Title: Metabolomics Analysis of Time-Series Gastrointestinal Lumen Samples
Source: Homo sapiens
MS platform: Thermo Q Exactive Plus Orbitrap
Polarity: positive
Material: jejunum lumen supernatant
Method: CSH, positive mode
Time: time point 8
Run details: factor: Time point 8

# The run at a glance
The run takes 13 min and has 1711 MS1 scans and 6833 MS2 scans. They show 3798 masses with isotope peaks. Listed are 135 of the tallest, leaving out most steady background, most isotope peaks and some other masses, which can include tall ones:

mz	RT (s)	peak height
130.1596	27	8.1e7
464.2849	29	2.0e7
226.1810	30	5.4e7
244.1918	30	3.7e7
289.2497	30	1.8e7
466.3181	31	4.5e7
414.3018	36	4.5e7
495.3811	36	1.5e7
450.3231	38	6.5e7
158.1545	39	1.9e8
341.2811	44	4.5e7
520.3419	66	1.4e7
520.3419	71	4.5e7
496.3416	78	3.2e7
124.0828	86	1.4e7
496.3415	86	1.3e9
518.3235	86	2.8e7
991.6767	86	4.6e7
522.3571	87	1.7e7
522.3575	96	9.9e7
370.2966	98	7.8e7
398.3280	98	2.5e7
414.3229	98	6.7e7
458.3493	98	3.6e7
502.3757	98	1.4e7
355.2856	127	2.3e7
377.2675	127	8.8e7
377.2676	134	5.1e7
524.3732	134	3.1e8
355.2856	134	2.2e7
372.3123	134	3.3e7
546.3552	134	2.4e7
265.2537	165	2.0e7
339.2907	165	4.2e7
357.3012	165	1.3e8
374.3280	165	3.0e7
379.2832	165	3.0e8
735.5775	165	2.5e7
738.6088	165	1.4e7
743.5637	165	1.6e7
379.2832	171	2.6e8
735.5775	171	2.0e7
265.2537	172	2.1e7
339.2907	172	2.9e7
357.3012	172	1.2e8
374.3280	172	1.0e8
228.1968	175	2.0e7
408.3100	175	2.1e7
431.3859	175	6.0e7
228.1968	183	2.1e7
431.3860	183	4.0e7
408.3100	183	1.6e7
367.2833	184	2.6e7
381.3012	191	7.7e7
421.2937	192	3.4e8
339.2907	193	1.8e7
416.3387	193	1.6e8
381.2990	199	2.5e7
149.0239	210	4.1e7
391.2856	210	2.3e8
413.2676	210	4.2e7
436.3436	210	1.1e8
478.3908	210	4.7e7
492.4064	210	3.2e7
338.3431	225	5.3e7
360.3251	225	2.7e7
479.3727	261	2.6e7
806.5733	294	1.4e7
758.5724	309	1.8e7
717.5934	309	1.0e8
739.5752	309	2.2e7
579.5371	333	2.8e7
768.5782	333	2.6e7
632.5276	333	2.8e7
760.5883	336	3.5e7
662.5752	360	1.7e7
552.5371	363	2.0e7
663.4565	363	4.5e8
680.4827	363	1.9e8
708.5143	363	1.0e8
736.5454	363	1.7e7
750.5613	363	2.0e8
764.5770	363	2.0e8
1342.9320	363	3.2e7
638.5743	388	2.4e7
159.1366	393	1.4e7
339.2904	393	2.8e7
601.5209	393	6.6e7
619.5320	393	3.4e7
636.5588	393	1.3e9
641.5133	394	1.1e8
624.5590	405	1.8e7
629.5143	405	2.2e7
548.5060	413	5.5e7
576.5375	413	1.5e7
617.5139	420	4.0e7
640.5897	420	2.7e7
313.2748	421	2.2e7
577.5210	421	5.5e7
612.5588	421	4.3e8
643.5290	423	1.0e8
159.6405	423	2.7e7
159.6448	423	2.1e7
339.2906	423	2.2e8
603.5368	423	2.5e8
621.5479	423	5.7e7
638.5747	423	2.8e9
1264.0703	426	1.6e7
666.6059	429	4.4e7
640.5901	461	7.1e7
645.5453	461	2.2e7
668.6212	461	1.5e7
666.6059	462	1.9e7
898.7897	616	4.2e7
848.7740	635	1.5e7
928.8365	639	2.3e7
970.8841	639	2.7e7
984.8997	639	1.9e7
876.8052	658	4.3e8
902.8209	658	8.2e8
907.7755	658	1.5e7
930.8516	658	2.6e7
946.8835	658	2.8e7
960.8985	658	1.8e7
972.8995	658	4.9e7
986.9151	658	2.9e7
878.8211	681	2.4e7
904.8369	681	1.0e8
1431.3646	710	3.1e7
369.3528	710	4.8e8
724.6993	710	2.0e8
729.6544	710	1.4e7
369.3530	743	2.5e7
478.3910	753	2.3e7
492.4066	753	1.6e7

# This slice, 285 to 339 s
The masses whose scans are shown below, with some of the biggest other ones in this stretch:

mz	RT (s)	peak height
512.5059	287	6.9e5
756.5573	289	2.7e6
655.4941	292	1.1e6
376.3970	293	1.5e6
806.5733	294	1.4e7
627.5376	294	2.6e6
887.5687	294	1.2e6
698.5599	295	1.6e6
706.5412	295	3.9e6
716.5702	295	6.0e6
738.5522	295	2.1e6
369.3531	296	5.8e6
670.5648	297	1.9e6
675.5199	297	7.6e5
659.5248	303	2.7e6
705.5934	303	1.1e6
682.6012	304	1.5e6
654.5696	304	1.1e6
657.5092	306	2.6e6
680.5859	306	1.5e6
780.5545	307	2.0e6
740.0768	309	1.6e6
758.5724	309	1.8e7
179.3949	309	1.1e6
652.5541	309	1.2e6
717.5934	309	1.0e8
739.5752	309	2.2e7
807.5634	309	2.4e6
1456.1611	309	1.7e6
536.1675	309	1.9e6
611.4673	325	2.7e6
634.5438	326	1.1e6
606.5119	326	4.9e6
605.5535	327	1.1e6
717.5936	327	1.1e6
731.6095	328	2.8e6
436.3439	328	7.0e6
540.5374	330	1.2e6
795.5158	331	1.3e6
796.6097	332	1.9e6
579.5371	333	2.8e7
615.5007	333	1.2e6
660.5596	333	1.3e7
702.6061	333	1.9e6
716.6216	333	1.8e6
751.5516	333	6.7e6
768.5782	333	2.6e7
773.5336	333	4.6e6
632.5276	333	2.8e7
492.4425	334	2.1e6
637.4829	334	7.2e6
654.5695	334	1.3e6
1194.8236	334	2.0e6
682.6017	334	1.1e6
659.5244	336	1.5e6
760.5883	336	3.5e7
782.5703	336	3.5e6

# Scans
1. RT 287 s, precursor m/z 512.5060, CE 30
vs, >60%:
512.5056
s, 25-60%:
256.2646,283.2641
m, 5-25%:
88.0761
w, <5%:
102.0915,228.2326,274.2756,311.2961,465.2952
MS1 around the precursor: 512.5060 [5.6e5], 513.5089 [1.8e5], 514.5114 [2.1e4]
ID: The ion is C32H66NO3+.
Annotated peaks:
- m/z 88.0761 C4H10NO+
- m/z 102.0915 C5H12NO+
- m/z 228.2326 C14H30NO+
- m/z 256.2646 C16H34NO+
- m/z 274.2756 C16H36NO2+
- m/z 283.2641 C18H35O2+
- m/z 311.2961 C20H39O2+
- m/z 512.5056 C32H66NO3+ precursor

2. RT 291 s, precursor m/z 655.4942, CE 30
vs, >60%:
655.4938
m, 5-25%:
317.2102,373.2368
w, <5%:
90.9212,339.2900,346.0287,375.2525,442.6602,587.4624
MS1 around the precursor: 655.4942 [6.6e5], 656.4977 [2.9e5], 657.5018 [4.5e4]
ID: Likely formula C39H68O6 ([M+Na]+, ion C39H68NaO6+).
Annotated peaks:
- m/z 317.2102 C18H30NaO3+
- m/z 339.2900 C21H39O3+
- m/z 373.2368 C21H34NaO4+
- m/z 375.2525 C21H36NaO4+
- m/z 655.4938 C39H68NaO6+ precursor

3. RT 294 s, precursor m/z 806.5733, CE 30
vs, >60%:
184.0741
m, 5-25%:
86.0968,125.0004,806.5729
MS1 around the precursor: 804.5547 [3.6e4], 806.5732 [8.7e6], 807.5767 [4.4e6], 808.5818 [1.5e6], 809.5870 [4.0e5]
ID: [M+H]+ of PC 38:6, C46H80NO8P.
Annotated peaks:
- m/z 86.0968 C5H12N+
- m/z 125.0004 C2H6O4P+
- m/z 184.0741 C5H15NO4P+
- m/z 806.5729 C46H81NO8P+ precursor

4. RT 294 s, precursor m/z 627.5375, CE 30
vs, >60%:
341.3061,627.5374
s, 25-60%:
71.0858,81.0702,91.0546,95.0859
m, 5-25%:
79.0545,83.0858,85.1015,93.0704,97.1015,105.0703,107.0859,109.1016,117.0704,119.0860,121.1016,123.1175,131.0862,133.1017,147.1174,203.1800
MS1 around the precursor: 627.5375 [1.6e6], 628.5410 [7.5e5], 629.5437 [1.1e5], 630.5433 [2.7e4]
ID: The ion is C41H71O4+. Likely class: Glycerolipids.
Annotated peaks:
- m/z 71.0858 C5H11+
- m/z 79.0545 C6H7+
- m/z 81.0702 C6H9+
- m/z 83.0858 C6H11+
- m/z 85.1015 C6H13+
- m/z 91.0546 C7H7+
- m/z 93.0704 C7H9+
- m/z 95.0859 C7H11+
- m/z 97.1015 C7H13+
- m/z 105.0703 C8H9+
- m/z 107.0859 C8H11+
- m/z 109.1016 C8H13+
- m/z 117.0704 C9H9+
- m/z 119.0860 C9H11+
- m/z 121.1016 C9H13+
- m/z 123.1175 C9H15+
- m/z 131.0862 C10H11+
- m/z 133.1017 C10H13+
- m/z 147.1174 C11H15+
- m/z 203.1800 C15H23+
- m/z 341.3061 C21H41O3+
- m/z 627.5374 C41H71O4+ precursor

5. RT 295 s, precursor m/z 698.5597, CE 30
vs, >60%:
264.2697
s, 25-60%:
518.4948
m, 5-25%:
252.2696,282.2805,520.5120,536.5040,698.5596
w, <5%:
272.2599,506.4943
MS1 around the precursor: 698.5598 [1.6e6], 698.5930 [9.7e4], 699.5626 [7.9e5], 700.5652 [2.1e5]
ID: Level 3: HexCer 18:1;O2/16:1 | C40H75NO8 | [M+H]+.
Annotated peaks:
- m/z 252.2696 C17H34N+
- m/z 264.2697 C18H34N+
- m/z 282.2805 C18H36NO+
- m/z 506.4943 C33H64NO2+ (loss of C7H12O6)
- m/z 518.4948 C34H64NO2+ (loss of C6H12O6)
- m/z 520.5120 C34H66NO2+ (loss of C6H10O6)
- m/z 698.5596 C40H76NO8+ precursor

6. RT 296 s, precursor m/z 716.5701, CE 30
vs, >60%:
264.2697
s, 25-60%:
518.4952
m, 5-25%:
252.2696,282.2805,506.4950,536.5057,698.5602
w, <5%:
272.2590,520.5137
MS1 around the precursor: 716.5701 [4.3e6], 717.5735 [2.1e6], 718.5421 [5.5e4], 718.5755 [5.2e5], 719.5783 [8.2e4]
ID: Lipid HexCer 34:1;O3 (C40H77NO9, [M+H]+), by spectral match. Compound class: hexosylceramide.
Annotated peaks:
- m/z 252.2696 C17H34N+
- m/z 264.2697 C18H34N+
- m/z 272.2590 C16H34NO2+
- m/z 282.2805 C18H36NO+
- m/z 506.4950 C33H64NO2+
- m/z 536.5057 C34H66NO3+ (loss of C6H12O6)
- m/z 698.5602 C40H76NO8+ (loss of H2O)

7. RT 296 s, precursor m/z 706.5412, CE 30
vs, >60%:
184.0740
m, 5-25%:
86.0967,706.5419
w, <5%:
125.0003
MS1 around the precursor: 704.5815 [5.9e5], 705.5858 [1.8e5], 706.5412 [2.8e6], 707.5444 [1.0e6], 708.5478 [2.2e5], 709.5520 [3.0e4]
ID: Likely formula C38H76NO8P ([M+H]+, ion C38H77NO8P+). Likely class: Glycerophospholipids.
Annotated peaks:
- m/z 86.0967 C5H12N+
- m/z 125.0003 C2H6O4P+
- m/z 184.0740 C5H15NO4P+
- m/z 706.5419 C38H77NO8P+ precursor

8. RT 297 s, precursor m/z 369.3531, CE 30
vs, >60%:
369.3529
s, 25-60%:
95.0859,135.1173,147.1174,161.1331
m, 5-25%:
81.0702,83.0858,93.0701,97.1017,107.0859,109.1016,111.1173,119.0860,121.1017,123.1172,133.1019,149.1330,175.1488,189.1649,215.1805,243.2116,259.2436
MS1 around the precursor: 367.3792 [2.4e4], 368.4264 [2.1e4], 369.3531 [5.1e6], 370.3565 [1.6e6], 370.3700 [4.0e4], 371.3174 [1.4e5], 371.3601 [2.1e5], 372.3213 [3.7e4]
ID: The ion is C27H45+. Likely class: Steroids and steroid derivatives.
Annotated peaks:
- m/z 81.0702 C6H9+
- m/z 83.0858 C6H11+
- m/z 93.0701 C7H9+
- m/z 95.0859 C7H11+
- m/z 97.1017 C7H13+
- m/z 107.0859 C8H11+
- m/z 109.1016 C8H13+
- m/z 111.1173 C8H15+
- m/z 119.0860 C9H11+
- m/z 121.1017 C9H13+
- m/z 123.1172 C9H15+
- m/z 133.1019 C10H13+
- m/z 135.1173 C10H15+
- m/z 147.1174 C11H15+
- m/z 149.1330 C11H17+
- m/z 161.1331 C12H17+
- m/z 175.1488 C13H19+ (loss of C14H26)
- m/z 189.1649 C14H21+ (loss of C13H24)
- m/z 215.1805 C16H23+ (loss of C11H22)
- m/z 243.2116 C18H27+ (loss of C9H18)
- m/z 259.2436 C19H31+ (loss of C8H14)
- m/z 369.3529 C27H45+ precursor

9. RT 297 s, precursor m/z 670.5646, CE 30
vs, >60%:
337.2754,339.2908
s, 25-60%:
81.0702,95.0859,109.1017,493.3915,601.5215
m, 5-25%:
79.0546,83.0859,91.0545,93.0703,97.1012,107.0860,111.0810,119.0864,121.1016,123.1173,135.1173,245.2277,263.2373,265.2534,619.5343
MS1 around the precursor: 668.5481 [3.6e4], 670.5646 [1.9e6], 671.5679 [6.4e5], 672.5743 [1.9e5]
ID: The ion is C39H76NO7+.
Annotated peaks:
- m/z 79.0546 C6H7+
- m/z 81.0702 C6H9+
- m/z 83.0859 C6H11+
- m/z 91.0545 C7H7+
- m/z 93.0703 C7H9+
- m/z 95.0859 C7H11+
- m/z 97.1012 C7H13+
- m/z 107.0860 C8H11+
- m/z 109.1017 C8H13+
- m/z 111.0810 C7H11O+
- m/z 119.0864 C9H11+
- m/z 121.1016 C9H13+
- m/z 123.1173 C9H15+
- m/z 135.1173 C10H15+
- m/z 245.2277 C18H29+
- m/z 263.2373 C18H31O+
- m/z 265.2534 C18H33O+
- m/z 337.2754 C21H37O3+
- m/z 339.2908 C21H39O3+

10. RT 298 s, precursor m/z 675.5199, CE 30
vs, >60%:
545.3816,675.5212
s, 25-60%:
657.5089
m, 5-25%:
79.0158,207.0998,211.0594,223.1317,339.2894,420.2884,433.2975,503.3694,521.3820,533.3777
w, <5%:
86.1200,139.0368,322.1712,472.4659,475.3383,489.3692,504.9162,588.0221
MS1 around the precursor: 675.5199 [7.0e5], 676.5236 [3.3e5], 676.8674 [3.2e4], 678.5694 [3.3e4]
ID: Best ion formula, uncertain: C39H72NaO7+.
Annotated peaks:
- m/z 79.0158 C3H4NaO+
- m/z 139.0368 C5H8NaO3+
- m/z 207.0998 C10H16NaO3+
- m/z 211.0594 C8H12NaO5+
- m/z 223.1317 C11H20NaO3+
- m/z 521.3820 C29H54NaO6+ (loss of C10H18O)
- m/z 545.3816 C31H54NaO6+ (loss of C8H18O)
- m/z 657.5089 C39H70NaO6+ (loss of H2O)
- m/z 675.5212 C39H72NaO7+ precursor

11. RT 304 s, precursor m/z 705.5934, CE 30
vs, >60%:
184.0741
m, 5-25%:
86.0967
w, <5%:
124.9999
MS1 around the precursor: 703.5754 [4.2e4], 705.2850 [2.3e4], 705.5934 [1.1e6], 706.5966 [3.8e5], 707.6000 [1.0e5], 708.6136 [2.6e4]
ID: The ion is C39H82N2O6P+. Likely class: Sphingolipids.
Annotated peaks:
- m/z 86.0967 C5H12N+
- m/z 184.0741 C5H15NO4P+

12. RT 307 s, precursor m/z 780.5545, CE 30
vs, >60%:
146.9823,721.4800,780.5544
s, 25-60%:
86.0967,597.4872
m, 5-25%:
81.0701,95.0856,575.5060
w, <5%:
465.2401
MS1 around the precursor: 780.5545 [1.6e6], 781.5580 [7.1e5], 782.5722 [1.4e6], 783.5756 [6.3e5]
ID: Likely formula C42H80NO8P ([M+Na]+, ion C42H80NNaO8P+). Likely class: Glycerophospholipids.
Annotated peaks:
- m/z 81.0701 C6H9+
- m/z 86.0967 C5H12N+
- m/z 95.0856 C7H11+
- m/z 146.9823 C2H5NaO4P+
- m/z 575.5060 C37H67O4+
- m/z 721.4800 C39H71NaO8P+ (loss of C3H9N)
- m/z 780.5544 C42H80NNaO8P+ precursor

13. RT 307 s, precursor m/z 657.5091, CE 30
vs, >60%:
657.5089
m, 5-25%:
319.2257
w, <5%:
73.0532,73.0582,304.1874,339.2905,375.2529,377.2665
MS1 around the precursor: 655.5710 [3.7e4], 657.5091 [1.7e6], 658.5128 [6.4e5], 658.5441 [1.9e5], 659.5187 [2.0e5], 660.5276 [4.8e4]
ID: Candidate ion formulas, none certain: C39H70NaO6+, score 0.39.

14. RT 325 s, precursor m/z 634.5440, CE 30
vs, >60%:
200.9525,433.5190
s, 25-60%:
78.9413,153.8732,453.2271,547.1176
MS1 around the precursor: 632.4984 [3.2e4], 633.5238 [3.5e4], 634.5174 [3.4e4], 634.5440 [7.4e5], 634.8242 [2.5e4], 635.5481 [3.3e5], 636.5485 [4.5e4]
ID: Reads as inorganic or metal-containing ion.

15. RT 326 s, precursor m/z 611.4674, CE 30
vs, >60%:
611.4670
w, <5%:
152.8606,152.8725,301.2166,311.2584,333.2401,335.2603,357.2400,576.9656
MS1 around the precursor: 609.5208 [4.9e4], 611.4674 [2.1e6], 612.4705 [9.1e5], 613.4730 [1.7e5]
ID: Best ion formula, uncertain: C37H64NaO5+.

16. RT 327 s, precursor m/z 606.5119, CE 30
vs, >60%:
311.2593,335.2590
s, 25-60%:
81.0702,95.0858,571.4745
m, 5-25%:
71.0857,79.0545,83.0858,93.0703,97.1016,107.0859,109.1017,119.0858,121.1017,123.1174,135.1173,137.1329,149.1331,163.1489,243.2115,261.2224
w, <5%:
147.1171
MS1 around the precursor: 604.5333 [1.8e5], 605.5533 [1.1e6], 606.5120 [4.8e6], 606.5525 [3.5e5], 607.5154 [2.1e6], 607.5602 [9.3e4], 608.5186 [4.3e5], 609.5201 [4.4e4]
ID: diacylglycerol; DG 16:1_18:3; C37H64O5; [M+NH4]+.
Annotated peaks:
- m/z 71.0857 C5H11+
- m/z 79.0545 C6H7+
- m/z 81.0702 C6H9+
- m/z 83.0858 C6H11+
- m/z 93.0703 C7H9+
- m/z 95.0858 C7H11+
- m/z 97.1016 C7H13+
- m/z 107.0859 C8H11+
- m/z 109.1017 C8H13+
- m/z 119.0858 C9H11+
- m/z 121.1017 C9H13+
- m/z 123.1174 C9H15+
- m/z 135.1173 C10H15+
- m/z 137.1329 C10H17+
- m/z 147.1171 C11H15+
- m/z 149.1331 C11H17+
- m/z 163.1489 C12H19+
- m/z 243.2115 C18H27+
- m/z 261.2224 C18H29O+
- m/z 311.2593 C19H35O3+
- m/z 335.2590 C21H35O3+
- m/z 571.4745 C37H63O4+ (loss of H2O + NH3)

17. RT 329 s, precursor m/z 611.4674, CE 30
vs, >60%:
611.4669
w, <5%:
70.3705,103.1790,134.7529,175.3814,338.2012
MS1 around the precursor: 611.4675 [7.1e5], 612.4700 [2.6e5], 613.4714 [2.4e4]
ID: Appears at about the same time as scan 16, and the two masses fit one molecule, C37H64O5, as [M+NH4]+ there and [M+Na]+ here. That would make the ion C37H64NaO5+.

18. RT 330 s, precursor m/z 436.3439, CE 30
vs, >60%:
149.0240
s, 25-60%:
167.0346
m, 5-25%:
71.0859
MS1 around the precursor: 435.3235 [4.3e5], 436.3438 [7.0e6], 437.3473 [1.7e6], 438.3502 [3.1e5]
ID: Likely formula C26H42O4 ([M+NH4]+, ion C26H46NO4+). Likely class: Benzene and substituted derivatives.
Annotated peaks:
- m/z 71.0859 C5H11+
- m/z 149.0240 C8H5O3+
- m/z 167.0346 C8H7O4+
Chance of each structure for C26H42O4 [M+NH4]+:
- 11% Dinonyl phthalate, CCCCCCCCCOC(=O)c1ccccc1C(=O)OCCCCCCCCC
- 5% Octyl decyl phthalate, CCCCCCCCCCOC(=O)c1ccccc1C(=O)OCCCCCCCC
- 4% 1-O-heptyl 2-O-undecyl benzene-1,2-dicarboxylate, CCCCCCCCCCCOC(=O)c1ccccc1C(=O)OCCCCCCC
- 3% bis(2-ethylheptyl) benzene-1,2-dicarboxylate, CCCCCC(CC)COC(=O)c1ccccc1C(=O)OCC(CC)CCCCC
- 77% something else

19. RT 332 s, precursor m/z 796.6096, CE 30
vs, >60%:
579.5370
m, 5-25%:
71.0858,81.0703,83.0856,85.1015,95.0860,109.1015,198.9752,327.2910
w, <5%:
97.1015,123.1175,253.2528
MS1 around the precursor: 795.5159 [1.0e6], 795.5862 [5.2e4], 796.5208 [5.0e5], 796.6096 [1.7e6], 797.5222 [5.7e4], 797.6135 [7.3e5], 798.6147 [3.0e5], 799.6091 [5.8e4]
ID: Small ions: 109.1015 C8H13+, 95.0860 C7H11+, 85.1015 C6H13+, 83.0856 C6H11+, 81.0703 C6H9+, 71.0858 C5H11+.

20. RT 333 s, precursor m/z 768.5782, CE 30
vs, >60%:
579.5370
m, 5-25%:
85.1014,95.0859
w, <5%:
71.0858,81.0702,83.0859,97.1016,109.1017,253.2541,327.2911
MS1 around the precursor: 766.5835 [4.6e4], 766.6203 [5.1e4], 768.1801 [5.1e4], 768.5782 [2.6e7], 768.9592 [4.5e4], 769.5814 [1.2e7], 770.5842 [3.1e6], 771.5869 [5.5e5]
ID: [M+NH4]+ of PG 34:0, C40H79O10P (rule-based lipid annotation).
Annotated peaks:
- m/z 71.0858 C5H11+
- m/z 81.0702 C6H9+
- m/z 85.1014 C6H13+
- m/z 95.0859 C7H11+
- m/z 327.2911 C20H39O3+
- m/z 579.5370 C37H71O4+

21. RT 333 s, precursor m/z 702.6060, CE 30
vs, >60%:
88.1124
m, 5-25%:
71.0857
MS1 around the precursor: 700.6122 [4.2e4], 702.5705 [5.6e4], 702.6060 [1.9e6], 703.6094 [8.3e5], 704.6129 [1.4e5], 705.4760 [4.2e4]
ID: Best ion formula, uncertain: C44H80NO5+.
Annotated peaks:
- m/z 71.0857 C5H11+
- m/z 88.1124 C5H14N+
Chance of each structure for C44H79NO5 [M+H]+:
- 12% CCC=CCC=CCC=CCCCCCCCC(=O)OC(CCCCCCCCCCCCCCC)CCCCCCCC(=O)NCC(=O)O
- 6% CCC=CCC=CCC=CCCCCCCCCCC(=O)OC(CCCCCCCCCCCCC)CCCCCCCC(=O)NCC(=O)O
- 6% CCC=CCC=CCC=CCCCCCC(=O)OC(CCCCCCCCCCCCCCCCC)CCCCCCCC(=O)NCC(=O)O
- 76% something else

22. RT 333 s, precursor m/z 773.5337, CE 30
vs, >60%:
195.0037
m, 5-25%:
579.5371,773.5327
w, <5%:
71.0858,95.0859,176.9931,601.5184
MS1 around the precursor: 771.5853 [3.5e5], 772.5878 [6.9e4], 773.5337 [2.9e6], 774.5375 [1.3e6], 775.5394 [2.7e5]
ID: Appears at about the same time as scan 20, and together they fit one molecule, C40H79O10P, as [M+NH4]+ there and [M+Na]+ here. That would make the ion C40H79NaO10P+.
Annotated peaks:
- m/z 195.0037 C3H9NaO6P+
- m/z 579.5371 C37H71O4+ (loss of C3H8NaO6P)
- m/z 773.5327 C40H79NaO10P+ precursor

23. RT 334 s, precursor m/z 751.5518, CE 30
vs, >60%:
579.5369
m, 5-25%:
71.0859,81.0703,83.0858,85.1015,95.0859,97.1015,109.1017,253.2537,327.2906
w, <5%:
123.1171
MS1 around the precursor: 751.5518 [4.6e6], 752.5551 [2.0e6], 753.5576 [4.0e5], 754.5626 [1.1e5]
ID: Appears at about the same time as scan 20, and the two masses fit one molecule, C40H79O10P, as [M+NH4]+ there and [M+H]+ here. The ion is then C40H80O10P+.
Annotated peaks:
- m/z 71.0859 C5H11+
- m/z 81.0703 C6H9+
- m/z 83.0858 C6H11+
- m/z 85.1015 C6H13+
- m/z 95.0859 C7H11+
- m/z 97.1015 C7H13+
- m/z 109.1017 C8H13+
- m/z 123.1171 C9H15+
- m/z 253.2537 C17H33O+
- m/z 327.2906 C20H39O3+
- m/z 579.5369 C37H71O4+ (loss of C3H9O6P)

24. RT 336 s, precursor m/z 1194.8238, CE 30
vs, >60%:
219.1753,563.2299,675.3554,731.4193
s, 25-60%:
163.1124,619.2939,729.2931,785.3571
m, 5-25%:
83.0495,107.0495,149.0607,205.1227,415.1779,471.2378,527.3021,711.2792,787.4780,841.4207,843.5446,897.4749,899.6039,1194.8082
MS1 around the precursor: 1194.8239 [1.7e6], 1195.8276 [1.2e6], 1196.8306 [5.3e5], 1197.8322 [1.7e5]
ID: Best ion formula, uncertain: C73H112NO12+.
Annotated peaks:
- m/z 83.0495 C5H7O+
- m/z 107.0495 C7H7O+
- m/z 149.0607 C9H9O2+
- m/z 163.1124 C11H15O+
- m/z 205.1227 C13H17O2+
- m/z 219.1753 C15H23O+
- m/z 675.3554 C40H51O9+
- m/z 729.2931 C41H45O12+
- m/z 731.4193 C44H59O9+
- m/z 785.3571 C45H53O12+
- m/z 841.4207 C49H61O12+
- m/z 843.5446 C52H75O9+
- m/z 899.6039 C56H83O9+
- m/z 1194.8082 C73H112NO12+ precursor

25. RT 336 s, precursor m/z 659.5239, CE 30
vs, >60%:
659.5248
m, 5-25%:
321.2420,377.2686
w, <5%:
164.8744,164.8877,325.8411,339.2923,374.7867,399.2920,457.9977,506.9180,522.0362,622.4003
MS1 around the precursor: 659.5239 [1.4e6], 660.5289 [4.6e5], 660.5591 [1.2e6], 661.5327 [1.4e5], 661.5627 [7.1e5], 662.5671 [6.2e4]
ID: Best ion formula, uncertain: C39H72NaO6+. A better scan would help confirm this.
Annotated peaks:
- m/z 321.2420 C18H34NaO3+
- m/z 377.2686 C21H38NaO4+
- m/z 659.5248 C39H72NaO6+ precursor

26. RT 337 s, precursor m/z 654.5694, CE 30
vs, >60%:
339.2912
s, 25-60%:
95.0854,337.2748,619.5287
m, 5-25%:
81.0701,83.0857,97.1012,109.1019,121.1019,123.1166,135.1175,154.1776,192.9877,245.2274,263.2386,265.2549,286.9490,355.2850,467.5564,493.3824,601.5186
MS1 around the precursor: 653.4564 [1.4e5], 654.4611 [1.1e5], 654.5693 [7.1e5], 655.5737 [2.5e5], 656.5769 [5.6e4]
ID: Best ion formula, uncertain: C39H76NO6+.
Annotated peaks:
- m/z 81.0701 C6H9+
- m/z 83.0857 C6H11+
- m/z 95.0854 C7H11+
- m/z 97.1012 C7H13+
- m/z 109.1019 C8H13+
- m/z 121.1019 C9H13+
- m/z 123.1166 C9H15+
- m/z 135.1175 C10H15+
- m/z 245.2274 C18H29+
- m/z 263.2386 C18H31O+
- m/z 337.2748 C21H37O3+
- m/z 339.2912 C21H39O3+
- m/z 355.2850 C21H39O4+

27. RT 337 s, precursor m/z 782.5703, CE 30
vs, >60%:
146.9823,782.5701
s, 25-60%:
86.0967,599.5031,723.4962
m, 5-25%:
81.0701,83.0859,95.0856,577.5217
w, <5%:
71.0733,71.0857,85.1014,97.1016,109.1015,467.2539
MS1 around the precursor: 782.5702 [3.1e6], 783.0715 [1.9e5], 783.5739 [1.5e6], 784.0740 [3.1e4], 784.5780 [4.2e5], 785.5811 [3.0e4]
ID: Best ion formula, uncertain: C42H82NNaO8P+. Likely class: Glycerophospholipids.
Annotated peaks:
- m/z 81.0701 C6H9+
- m/z 83.0859 C6H11+
- m/z 86.0967 C5H12N+
- m/z 95.0856 C7H11+
- m/z 109.1015 C8H13+
- m/z 146.9823 C2H5NaO4P+
- m/z 577.5217 C37H69O4+
- m/z 599.5031 C37H68NaO4+ (loss of C5H14NO4P)
- m/z 723.4962 C39H73NaO8P+ (loss of C3H9N)
- m/z 782.5701 C42H82NNaO8P+ precursor

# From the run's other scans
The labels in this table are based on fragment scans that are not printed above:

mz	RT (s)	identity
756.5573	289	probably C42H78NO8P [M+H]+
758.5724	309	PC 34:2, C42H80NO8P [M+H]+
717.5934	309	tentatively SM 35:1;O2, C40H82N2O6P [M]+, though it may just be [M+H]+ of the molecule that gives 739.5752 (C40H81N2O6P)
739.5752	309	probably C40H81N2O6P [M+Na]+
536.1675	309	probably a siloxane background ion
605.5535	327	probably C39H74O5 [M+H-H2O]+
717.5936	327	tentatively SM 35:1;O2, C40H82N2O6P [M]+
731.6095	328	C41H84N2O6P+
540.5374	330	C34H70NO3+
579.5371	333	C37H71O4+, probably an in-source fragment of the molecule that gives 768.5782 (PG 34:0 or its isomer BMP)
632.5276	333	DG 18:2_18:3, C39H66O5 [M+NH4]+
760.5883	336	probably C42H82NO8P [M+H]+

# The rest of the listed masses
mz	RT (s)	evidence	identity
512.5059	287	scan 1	C32H66NO3+
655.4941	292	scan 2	probably C39H68O6 [M+Na]+
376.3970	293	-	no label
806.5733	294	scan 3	PC 38:6, C46H80NO8P [M+H]+
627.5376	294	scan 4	C41H71O4+
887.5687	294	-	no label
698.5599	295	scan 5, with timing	HexCer 18:1;O2/16:1, C40H75NO8 [M+H]+, though it may just be [M+H-H2O]+ of the molecule that gives 716.5702 (putatively HexCer 34:1;O3)
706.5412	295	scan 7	probably C38H76NO8P [M+H]+
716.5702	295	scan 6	putatively HexCer 34:1;O3, C40H77NO9 [M+H]+
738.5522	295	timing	probably [M+Na]+ of the molecule that gives 716.5702 (putatively HexCer 34:1;O3)
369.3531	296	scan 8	C27H45+
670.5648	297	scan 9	C39H76NO7+
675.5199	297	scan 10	tentatively C39H72NaO7+
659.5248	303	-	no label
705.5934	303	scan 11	C39H82N2O6P+
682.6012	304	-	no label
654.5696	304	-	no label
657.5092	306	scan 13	no label
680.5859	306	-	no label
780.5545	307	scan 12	probably C42H80NO8P [M+Na]+
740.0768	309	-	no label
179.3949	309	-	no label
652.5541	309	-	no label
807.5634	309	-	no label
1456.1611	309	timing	probably [2M+Na]+ of the molecule that gives 739.5752 (C40H81N2O6P)
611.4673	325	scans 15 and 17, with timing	probably [M+Na]+ of the molecule that gives 606.5119 (DG 16:1_18:3)
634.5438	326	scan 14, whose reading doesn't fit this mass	no label
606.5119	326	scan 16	DG 16:1_18:3, C37H64O5 [M+NH4]+
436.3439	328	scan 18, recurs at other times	probably C26H42O4 [M+NH4]+ (perhaps background, or a peak's tail)
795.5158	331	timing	probably [M+2Na-H]+ of the molecule that gives 768.5782 (PG 34:0 or its isomer BMP)
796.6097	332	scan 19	no label
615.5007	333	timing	probably [M+H]+ of the molecule that gives 632.5276 (DG 18:2_18:3)
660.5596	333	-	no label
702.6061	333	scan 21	tentatively C44H80NO5+
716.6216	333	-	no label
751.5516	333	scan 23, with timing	probably [M+H]+ of the molecule that gives 768.5782 (PG 34:0 or its isomer BMP)
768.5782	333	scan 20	PG 34:0 or its isomer BMP, C40H79O10P [M+NH4]+
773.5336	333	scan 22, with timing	probably [M+Na]+ of the molecule that gives 768.5782 (PG 34:0 or its isomer BMP)
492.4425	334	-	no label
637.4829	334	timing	probably [M+Na]+ of the molecule that gives 632.5276 (DG 18:2_18:3)
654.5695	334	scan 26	tentatively C39H76NO6+
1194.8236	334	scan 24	tentatively C73H112NO12+
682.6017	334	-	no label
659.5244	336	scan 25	tentatively C39H72NaO6+
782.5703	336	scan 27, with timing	probably [M+Na]+ of the molecule that gives 760.5883 (C42H82NO8P)

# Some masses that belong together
- At 295 s, 2 masses probably come from one molecule, putatively HexCer 34:1;O3 (C40H77NO9): 716.5702 [M+H]+ and 738.5522 [M+Na]+.
- At 309 s, 2 masses probably come from one molecule, C40H81N2O6P: 739.5752 [M+Na]+ and 1456.1611 [2M+Na]+.
- At 326 s, 2 masses probably come from one molecule, DG 16:1_18:3 (C37H64O5): 606.5119 [M+NH4]+ and 611.4673 [M+Na]+.
- At 333 s, 5 masses probably come from one molecule, PG 34:0 or its isomer BMP (C40H79O10P): 768.5782 [M+NH4]+, 751.5516 [M+H]+, 773.5336 [M+Na]+, 795.5158 [M+2Na-H]+ and 579.5371 fragment.
- At 333 s, 3 masses probably come from one molecule, DG 18:2_18:3 (C39H66O5): 632.5276 [M+NH4]+, 615.5007 [M+H]+ and 637.4829 [M+Na]+.
- At 336 s, 2 masses probably come from one molecule, C42H82NO8P: 760.5883 [M+H]+ and 782.5703 [M+Na]+.